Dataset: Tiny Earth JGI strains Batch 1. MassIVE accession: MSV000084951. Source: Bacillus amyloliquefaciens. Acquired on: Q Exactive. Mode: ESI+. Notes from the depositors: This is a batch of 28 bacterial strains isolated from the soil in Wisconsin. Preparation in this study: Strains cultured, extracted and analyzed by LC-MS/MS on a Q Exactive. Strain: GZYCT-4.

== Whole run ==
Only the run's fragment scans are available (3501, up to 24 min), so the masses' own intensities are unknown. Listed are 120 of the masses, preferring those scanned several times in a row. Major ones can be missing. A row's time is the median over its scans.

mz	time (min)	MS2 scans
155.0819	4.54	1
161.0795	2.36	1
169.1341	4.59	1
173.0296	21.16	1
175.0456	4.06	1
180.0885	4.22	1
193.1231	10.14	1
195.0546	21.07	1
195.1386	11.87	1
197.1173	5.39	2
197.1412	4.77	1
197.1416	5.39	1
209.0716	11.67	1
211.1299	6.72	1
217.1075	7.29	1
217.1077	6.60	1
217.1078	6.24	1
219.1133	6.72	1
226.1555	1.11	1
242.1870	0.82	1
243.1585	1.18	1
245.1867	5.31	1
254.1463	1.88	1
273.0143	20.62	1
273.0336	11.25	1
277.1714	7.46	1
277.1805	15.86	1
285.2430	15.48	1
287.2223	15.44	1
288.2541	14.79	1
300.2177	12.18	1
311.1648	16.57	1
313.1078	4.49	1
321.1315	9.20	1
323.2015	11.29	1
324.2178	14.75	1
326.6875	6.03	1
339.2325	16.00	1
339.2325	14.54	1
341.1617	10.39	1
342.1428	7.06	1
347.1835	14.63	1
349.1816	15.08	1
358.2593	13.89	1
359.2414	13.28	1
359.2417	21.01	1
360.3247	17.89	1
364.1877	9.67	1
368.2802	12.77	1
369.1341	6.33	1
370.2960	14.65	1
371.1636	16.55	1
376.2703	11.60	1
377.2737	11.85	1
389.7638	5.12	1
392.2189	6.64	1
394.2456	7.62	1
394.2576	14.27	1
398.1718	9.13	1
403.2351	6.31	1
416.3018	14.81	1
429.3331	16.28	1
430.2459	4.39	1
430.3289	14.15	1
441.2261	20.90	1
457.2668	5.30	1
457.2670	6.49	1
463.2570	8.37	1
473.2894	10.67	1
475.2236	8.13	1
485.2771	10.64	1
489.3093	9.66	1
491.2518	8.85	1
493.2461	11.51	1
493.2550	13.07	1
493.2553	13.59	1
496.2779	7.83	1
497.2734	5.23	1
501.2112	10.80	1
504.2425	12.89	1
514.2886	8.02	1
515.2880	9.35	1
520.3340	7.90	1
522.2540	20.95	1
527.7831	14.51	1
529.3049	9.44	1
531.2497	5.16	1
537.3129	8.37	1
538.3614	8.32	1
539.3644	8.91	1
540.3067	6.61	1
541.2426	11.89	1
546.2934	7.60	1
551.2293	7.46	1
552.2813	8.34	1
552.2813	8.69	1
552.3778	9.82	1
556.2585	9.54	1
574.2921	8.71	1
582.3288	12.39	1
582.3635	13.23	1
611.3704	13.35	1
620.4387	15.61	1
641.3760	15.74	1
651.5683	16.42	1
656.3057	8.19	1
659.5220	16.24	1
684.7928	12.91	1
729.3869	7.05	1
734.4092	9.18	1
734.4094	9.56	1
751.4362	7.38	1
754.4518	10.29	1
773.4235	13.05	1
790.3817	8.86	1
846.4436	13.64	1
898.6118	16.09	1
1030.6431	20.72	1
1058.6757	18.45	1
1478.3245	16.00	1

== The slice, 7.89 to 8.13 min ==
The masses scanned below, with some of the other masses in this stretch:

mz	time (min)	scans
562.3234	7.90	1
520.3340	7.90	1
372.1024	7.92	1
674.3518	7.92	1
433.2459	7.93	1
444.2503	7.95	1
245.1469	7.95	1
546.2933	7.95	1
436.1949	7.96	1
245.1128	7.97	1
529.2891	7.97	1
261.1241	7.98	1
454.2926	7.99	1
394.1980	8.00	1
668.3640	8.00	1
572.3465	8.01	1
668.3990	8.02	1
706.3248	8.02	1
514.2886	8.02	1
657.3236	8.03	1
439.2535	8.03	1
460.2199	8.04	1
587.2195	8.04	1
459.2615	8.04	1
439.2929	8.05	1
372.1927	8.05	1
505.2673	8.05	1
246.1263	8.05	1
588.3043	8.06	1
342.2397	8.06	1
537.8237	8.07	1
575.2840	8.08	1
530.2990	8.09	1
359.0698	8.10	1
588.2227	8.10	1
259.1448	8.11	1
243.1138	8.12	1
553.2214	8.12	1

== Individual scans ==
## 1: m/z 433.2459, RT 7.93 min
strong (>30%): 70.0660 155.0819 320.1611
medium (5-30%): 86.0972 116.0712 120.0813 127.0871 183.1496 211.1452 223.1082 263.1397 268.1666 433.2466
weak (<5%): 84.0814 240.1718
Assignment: C22H33N4O5+; most likely C22H32N4O5 as [M+H]+. No structure assigned.
Assigned peaks: 433.2466: C22H33N4O5+ precursor | 320.1611: C16H22N3O4+ | 268.1666: C13H22N3O3+ | 263.1397: C14H19N2O3+ | 223.1082: C11H15N2O3+ | 211.1452: C11H19N2O2+ | 183.1496: C10H19N2O+ | 155.0819: C7H11N2O2+ | 127.0871: C6H11N2O+ | 120.0813: C8H10N+ | 116.0712: C5H10NO2+ | 86.0972: C5H12N+ | 70.0660: C4H8N+

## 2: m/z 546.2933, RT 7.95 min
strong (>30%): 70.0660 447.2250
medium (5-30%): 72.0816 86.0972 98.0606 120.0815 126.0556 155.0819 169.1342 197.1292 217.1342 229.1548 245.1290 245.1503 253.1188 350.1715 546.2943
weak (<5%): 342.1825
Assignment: C27H40N5O7+; most likely C27H39N5O7 as [M+H]+. No structure assigned.
Assigned peaks: 546.2943: C27H40N5O7+ precursor | 447.2250: C22H31N4O6+ | 350.1715: C17H24N3O5+ | 253.1188: C12H17N2O4+ | 245.1503: C11H21N2O4+ | 245.1290: C14H17N2O2+ | 229.1548: C11H21N2O3+ | 217.1342: C13H17N2O+ | 197.1292: C10H17N2O2+ | 169.1342: C9H17N2O+ | 155.0819: C7H11N2O2+ | 126.0556: C6H8NO2+ | 120.0815: C8H10N+ | 98.0606: C5H8NO+ | 86.0972: C5H12N+ | 72.0816: C4H10N+ | 70.0660: C4H8N+
Structure candidates for C27H39N5O7 [M+H]+, most likely first: CC(C)C(N)C(=O)N1CCCC1C(=O)N1CCCC1C(=O)NC(Cc1ccccc1)C(=O)NC(CO)C(=O)O (in silico) (0.21) | something else (0.79)

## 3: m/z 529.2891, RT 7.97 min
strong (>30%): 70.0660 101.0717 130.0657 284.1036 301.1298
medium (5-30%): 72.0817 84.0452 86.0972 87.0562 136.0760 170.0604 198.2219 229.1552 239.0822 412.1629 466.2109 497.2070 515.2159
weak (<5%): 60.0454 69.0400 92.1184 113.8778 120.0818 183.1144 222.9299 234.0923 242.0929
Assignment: Fragments with one fitting formula: 136.0760 C8H10NO+, 130.0657 C9H8N+, 101.0717 C4H9N2O+, 86.0972 C5H12N+, 84.0452 C4H6NO+. Commonly read as 136.0760 (tyrosine immonium), 130.0657 (indole methylene), 86.0972 (leucine or isoleucine immonium), though other structures fit.

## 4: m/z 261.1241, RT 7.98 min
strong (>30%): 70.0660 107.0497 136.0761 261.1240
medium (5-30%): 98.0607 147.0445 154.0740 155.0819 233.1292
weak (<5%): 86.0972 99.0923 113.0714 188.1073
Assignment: Putatively cyclo(tyrosyl-prolyl) (C14H16N2O3, [M+H]+): N12CCCC1C(O)=NC(Cc1ccc(O)cc1)C2=O.
Assigned peaks: 261.1240: C14H17N2O3+ precursor | 233.1292: C13H17N2O2+ | 188.1073: C12H14NO+ | 155.0819: C7H11N2O2+ | 147.0445: C9H7O2+ | 136.0761: C8H10NO+ tyrosine immonium | 113.0714: C5H9N2O+ | 107.0497: C7H7O+ hydroxybenzyl | 98.0607: C5H8NO+ | 70.0660: C4H8N+ pyrrolinium (proline/pyrrolidine immonium)

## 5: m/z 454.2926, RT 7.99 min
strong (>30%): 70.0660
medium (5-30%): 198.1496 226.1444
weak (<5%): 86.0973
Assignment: Ion formula C23H40N3O6+; adduct and structure open.
Assigned peaks: 226.1444: C12H20NO3+ | 198.1496: C11H20NO2+ | 70.0660: C4H8N+

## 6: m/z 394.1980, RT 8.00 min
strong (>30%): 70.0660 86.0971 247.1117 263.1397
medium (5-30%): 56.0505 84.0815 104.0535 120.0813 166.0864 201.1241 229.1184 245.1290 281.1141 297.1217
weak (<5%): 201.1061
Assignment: Tentative composition C19H28N3O6+.
Assigned peaks: 297.1217: C14H19NO6+• | 281.1141: C13H17N2O5+ | 263.1397: C14H19N2O3+ | 247.1117: C16H13N3+• | 245.1290: C14H17N2O2+ | 229.1184: C10H17N2O4+ | 201.1241: C9H17N2O3+ | 166.0864: C9H12NO2+ | 120.0813: C8H10N+ | 86.0971: C5H12N+ | 84.0815: C5H10N+ | 70.0660: C4H8N+ | 56.0505: C3H6N+

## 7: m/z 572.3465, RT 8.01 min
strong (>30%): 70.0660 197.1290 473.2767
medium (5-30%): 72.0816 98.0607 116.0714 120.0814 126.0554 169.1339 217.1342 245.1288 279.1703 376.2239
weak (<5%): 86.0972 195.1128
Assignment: C30H46N5O6+; most likely C30H45N5O6 as [M+H]+. No structure assigned.
Assigned peaks: 473.2767: C25H37N4O5+ | 376.2239: C20H30N3O4+ | 279.1703: C13H21N5O2+• | 245.1288: C14H17N2O2+ | 217.1342: C13H17N2O+ | 197.1290: C10H17N2O2+ | 169.1339: C9H17N2O+ | 126.0554: C6H8NO2+ | 120.0814: C8H10N+ | 116.0714: C5H10NO2+ | 98.0607: C5H8NO+ | 72.0816: C4H10N+ | 70.0660: C4H8N+
Structure candidates for C30H45N5O6 [M+H]+, most likely first: CC(C)CC(NC(=O)C(Cc1ccccc1)NC(=O)C1CCCN1C(=O)C1CCCN1C(=O)C(N)C(C)C)C(=O)O (0.60) | something else (0.40)

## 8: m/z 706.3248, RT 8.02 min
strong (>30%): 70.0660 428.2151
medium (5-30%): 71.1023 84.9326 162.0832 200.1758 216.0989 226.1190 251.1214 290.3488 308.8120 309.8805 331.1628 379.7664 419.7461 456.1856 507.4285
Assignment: C32H48N7O9S+; most likely C32H47N7O9S as [M+H]+. No structure assigned.
Assigned peaks: 428.2151: C18H30N5O7+ | 331.1628: C13H23N4O6+ | 251.1214: C13H19N2OS+ | 226.1190: C10H16N3O3+ | 216.0989: C8H14N3O4+ | 200.1758: C10H22N3O+ | 70.0660: C4H8N+
Structure candidates for C32H47N7O9S [M+H]+, most likely first: CSCCC(NC(=O)C(N)Cc1ccccc1)C(=O)N1CCCC1C(=O)N1CCCC1C(=O)NC(CCC(N)=O)C(=O)NC(CO)C(=O)O (in silico) (0.08) | CSCCC(N)C(=O)NC(Cc1ccccc1)C(=O)N1CCCC1C(=O)N1CCCC1C(=O)NC(CCC(N)=O)C(=O)NC(CO)C(=O)O (in silico) (0.04) | something else (0.88)

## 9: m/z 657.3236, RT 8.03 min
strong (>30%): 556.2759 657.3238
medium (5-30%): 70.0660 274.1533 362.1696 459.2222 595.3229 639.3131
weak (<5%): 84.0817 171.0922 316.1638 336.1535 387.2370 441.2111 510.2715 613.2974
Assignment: C30H46N6NaO9+; most likely C30H46N6O9 as [M+Na]+. No structure assigned.
Assigned peaks: 657.3238: C30H46N6NaO9+ precursor | 639.3131: C30H44N6NaO8+ | 613.2974: C28H42N6NaO8+ | 595.3229: C29H44N6NaO6+ | 556.2759: C26H39N5NaO7+ | 362.1696: C16H25N3NaO5+ | 274.1533: C13H21N3NaO2+ | 70.0660: C4H8N+
Structure candidates for C30H46N6O9 [M+Na]+, most likely first: CC(C)CC(NC(=O)C1CCCN1C(=O)C1CCC(=O)N1)C(=O)N1CCCC1C(=O)N1CCCC1C(=O)NC(C(=O)O)C(C)O (in silico) (0.13) | CCC(C)C(NC(=O)C1CCCN1C(=O)C1CCC(=O)N1)C(=O)N1CCCC1C(=O)N1CCCC1C(=O)NC(C(=O)O)C(C)O (in silico) (0.07) | something else (0.80)

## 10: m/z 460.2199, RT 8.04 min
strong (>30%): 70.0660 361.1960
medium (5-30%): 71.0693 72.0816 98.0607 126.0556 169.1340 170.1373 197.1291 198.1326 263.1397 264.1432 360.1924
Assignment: Fragments with one fitting formula: 169.1340 C9H17N2O+, 126.0556 C6H8NO2+, 98.0607 C5H8NO+.

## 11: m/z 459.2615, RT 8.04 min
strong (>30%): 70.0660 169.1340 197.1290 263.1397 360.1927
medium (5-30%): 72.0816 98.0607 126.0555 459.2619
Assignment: C24H35N4O5+; most likely C24H34N4O5 as [M+H]+. No structure assigned.
Assigned peaks: 459.2619: C24H35N4O5+ precursor | 360.1927: C19H26N3O4+ | 263.1397: C14H19N2O3+ | 197.1290: C10H17N2O2+ | 169.1340: C9H17N2O+ | 126.0555: C6H8NO2+ | 98.0607: C5H8NO+ | 72.0816: C4H10N+ | 70.0660: C4H8N+
Structure candidates for C24H34N4O5 [M+H]+, most likely first: CC(C)C(N)C(=O)N1CCCC1C(=O)N1CCCC1C(=O)NC(Cc1ccccc1)C(=O)O (in silico) (0.22) | something else (0.78)

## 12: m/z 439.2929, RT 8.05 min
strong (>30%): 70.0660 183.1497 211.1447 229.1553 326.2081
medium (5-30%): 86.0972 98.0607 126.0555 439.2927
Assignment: C22H39N4O5+; most likely C22H38N4O5 as [M+H]+. No structure assigned. Class: Polypeptides.
Assigned peaks: 439.2927: C22H39N4O5+ precursor | 326.2081: C16H28N3O4+ | 229.1553: C11H21N2O3+ | 211.1447: C11H19N2O2+ | 183.1497: C10H19N2O+ | 126.0555: C6H8NO2+ | 98.0607: C5H8NO+ | 86.0972: C5H12N+ | 70.0660: C4H8N+
Structure candidates for C22H38N4O5 [M+H]+, most likely first: CC(C)CC(N)C(=O)N1CCCC1C(=O)N1CCCC1C(=O)NC(CC(C)C)C(=O)O (0.04) | CCC(C)C(NC(=O)C1CCCN1C(=O)C1CCCN1C(=O)C(N)CC(C)C)C(=O)O (in silico) (0.04) | CCC(C)C(N)C(=O)N1CCCC1C(=O)N1CCCC1C(=O)NC(C(=O)O)C(C)CC (in silico) (0.03) | CCC(C)C(N)C(=O)N1CCCC1C(=O)N1CCCC1C(=O)NC(CC(C)C)C(=O)O (in silico) (0.03) | something else (0.86)

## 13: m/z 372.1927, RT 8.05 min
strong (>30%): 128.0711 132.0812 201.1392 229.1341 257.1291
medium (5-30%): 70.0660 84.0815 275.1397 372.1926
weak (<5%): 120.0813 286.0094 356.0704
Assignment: C20H26N3O4+; most likely C20H25N3O4 as [M+H]+. No structure assigned. Class: Carboxylic acids and derivatives.
Assigned peaks: 372.1926: C20H26N3O4+ precursor | 275.1397: C15H19N2O3+ | 257.1291: C15H17N2O2+ | 229.1341: C14H17N2O+ | 201.1392: C13H17N2+ | 132.0812: C9H10N+ | 128.0711: C6H10NO2+ | 84.0815: C5H10N+ | 70.0660: C4H8N+

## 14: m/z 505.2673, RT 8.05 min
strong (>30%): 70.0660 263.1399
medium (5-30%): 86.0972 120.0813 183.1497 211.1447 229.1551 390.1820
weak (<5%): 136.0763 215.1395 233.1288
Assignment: Tentative composition C25H37N4O7+. This spectrum alone may not be enough to confirm it.
Assigned peaks: 390.1820: C23H24N3O3+ | 263.1399: C14H19N2O3+ | 229.1551: C11H21N2O3+ | 215.1395: C10H19N2O3+ | 211.1447: C11H19N2O2+ | 183.1497: C10H19N2O+ | 120.0813: C8H10N+ | 86.0972: C5H12N+ | 70.0660: C4H8N+

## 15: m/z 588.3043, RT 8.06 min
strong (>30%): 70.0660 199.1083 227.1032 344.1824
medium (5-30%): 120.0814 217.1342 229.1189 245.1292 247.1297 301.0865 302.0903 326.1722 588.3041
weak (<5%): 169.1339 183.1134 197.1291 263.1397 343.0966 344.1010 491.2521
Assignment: C29H42N5O8+; most likely C29H41N5O8 as [M+H]+. No structure assigned.
Assigned peaks: 588.3041: C29H42N5O8+ precursor | 491.2521: C24H35N4O7+ | 344.1824: C15H26N3O6+ | 326.1722: C15H24N3O5+ | 302.0903: C13H12N5O4+ | 301.0865: C20H13O3+ | 247.1297: C10H19N2O5+ | 245.1292: C14H17N2O2+ | 229.1189: C10H17N2O4+ | 227.1032: C10H15N2O4+ | 217.1342: C13H17N2O+ | 199.1083: C9H15N2O3+ | 197.1291: C10H17N2O2+ | 169.1339: C9H17N2O+ | 120.0814: C8H10N+ | 70.0660: C4H8N+
Structure candidates for C29H41N5O8 [M+H]+, most likely first: CC(C)C(NC(=O)C(CCC(=O)O)NC(=O)C1CCCN1C(=O)C(Cc1ccccc1)NC(=O)C1CCCN1)C(=O)O (in silico) (0.17) | CC(C)C(NC(=O)C(CCC(=O)O)NC(=O)C1CCCN1C(=O)C1CCCN1C(=O)C(N)Cc1ccccc1)C(=O)O (in silico) (0.05) | something else (0.78)

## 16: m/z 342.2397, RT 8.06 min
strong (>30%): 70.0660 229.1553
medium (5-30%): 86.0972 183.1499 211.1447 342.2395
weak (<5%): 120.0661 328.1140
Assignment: [M+H]+, C17H31N3O4, CCC(C)C(N)C(=O)N1CCCC1C(=O)NC(C(=O)O)C(C)CC, diprotin A [level 2] A positional isomer or stereoisomer could give the same spectrum.
Assigned peaks: 342.2395: C17H32N3O4+ precursor | 229.1553: C11H21N2O3+ | 211.1447: C11H19N2O2+ | 183.1499: C10H19N2O+ | 86.0972: C5H12N+ | 70.0660: C4H8N+

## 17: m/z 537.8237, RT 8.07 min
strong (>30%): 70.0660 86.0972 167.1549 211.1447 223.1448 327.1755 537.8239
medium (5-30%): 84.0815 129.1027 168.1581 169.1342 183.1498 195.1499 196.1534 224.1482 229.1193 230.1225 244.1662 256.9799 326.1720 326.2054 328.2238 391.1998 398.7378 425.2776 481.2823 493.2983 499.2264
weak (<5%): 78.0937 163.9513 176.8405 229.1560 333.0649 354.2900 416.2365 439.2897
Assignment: Fragments with one fitting formula: 169.1342 C9H17N2O+, 167.1549 C10H19N2+, 129.1027 C6H13N2O+, 86.0972 C5H12N+, 84.0815 C5H10N+. Commonly read as 86.0972 (leucine or isoleucine immonium), 84.0815 (lysine or pipecolate immonium), though other structures fit.

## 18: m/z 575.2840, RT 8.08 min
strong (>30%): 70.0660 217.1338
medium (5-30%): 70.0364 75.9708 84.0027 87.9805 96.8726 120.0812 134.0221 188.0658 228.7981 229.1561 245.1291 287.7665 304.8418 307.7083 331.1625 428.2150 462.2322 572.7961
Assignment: Tentative composition C27H39N6O8+.
Assigned peaks: 428.2150: C18H30N5O7+ | 331.1625: C13H23N4O6+ | 245.1291: C14H17N2O2+ | 229.1561: C11H21N2O3+ | 217.1338: C13H17N2O+ | 120.0812: C8H10N+ | 70.0660: C4H8N+

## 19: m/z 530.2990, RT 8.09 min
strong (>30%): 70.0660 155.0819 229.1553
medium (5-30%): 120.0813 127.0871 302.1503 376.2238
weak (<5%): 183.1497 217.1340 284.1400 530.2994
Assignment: C27H40N5O6+; most likely C27H39N5O6 as [M+H]+. No structure assigned.
Assigned peaks: 530.2994: C27H40N5O6+ precursor | 376.2238: C20H30N3O4+ | 302.1503: C16H20N3O3+ | 284.1400: C16H18N3O2+ | 229.1553: C11H21N2O3+ | 155.0819: C7H11N2O2+ | 127.0871: C6H11N2O+ | 120.0813: C8H10N+ | 70.0660: C4H8N+
Structure candidates for C27H39N5O6 [M+H]+, most likely first: CCC(C)C(NC(=O)C1CCCN1C(=O)C(Cc1ccccc1)NC(=O)C1CCCN1C(=O)CN)C(=O)O (0.49) | CC(C)CC(NC(=O)C1CCCN1C(=O)C(Cc1ccccc1)NC(=O)C1CCCN1C(=O)CN)C(=O)O (0.21) | something else (0.30)

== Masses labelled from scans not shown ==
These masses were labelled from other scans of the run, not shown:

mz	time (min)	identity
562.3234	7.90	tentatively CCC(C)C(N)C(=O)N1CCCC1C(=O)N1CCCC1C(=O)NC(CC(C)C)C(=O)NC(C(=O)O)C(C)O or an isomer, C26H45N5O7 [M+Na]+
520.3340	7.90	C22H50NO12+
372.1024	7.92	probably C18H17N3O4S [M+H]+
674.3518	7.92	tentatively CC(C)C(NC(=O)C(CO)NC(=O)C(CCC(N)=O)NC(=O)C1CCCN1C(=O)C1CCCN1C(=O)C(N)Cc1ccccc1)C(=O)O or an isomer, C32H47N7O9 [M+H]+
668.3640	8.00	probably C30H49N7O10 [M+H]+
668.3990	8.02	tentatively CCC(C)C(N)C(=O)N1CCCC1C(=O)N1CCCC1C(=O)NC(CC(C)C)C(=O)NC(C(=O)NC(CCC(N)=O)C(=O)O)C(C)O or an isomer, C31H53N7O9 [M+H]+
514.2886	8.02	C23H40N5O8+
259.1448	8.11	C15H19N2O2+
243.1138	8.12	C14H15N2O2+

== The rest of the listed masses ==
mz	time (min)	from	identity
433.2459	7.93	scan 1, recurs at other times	probably C22H32N4O5 [M+H]+ (perhaps background, or a peak's tail)
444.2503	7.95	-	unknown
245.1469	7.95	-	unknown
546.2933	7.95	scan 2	probably C27H39N5O7 [M+H]+
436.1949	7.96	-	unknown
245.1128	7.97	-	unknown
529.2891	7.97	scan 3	unknown
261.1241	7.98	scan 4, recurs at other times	putatively cyclo(tyrosyl-prolyl), C14H16N2O3 [M+H]+ (perhaps background, or a peak's tail)
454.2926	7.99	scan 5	C23H40N3O6+
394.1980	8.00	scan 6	tentatively C19H28N3O6+
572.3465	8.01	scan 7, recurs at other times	probably C30H45N5O6 [M+H]+ (perhaps background, or a peak's tail)
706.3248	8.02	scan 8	probably C32H47N7O9S [M+H]+
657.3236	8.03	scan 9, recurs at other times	probably C30H46N6O9 [M+Na]+ (perhaps background, or a peak's tail)
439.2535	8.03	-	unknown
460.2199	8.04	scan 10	unknown
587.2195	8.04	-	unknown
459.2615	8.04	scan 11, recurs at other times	probably C24H34N4O5 [M+H]+ (perhaps background, or a peak's tail)
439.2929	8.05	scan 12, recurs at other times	probably C22H38N4O5 [M+H]+ (perhaps background, or a peak's tail)
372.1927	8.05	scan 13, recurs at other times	probably C20H25N3O4 [M+H]+ (perhaps background, or a peak's tail)
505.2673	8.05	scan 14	tentatively C25H37N4O7+
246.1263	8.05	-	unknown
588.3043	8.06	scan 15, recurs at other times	probably C29H41N5O8 [M+H]+ (perhaps background, or a peak's tail)
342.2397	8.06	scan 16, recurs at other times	putatively diprotin A or an isomer, C17H31N3O4 [M+H]+ (perhaps background, or a peak's tail)
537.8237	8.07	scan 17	unknown
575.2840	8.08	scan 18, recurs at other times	tentatively C27H39N6O8+ (perhaps background, or a peak's tail)
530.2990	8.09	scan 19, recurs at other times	probably C27H39N5O6 [M+H]+ (perhaps background, or a peak's tail)
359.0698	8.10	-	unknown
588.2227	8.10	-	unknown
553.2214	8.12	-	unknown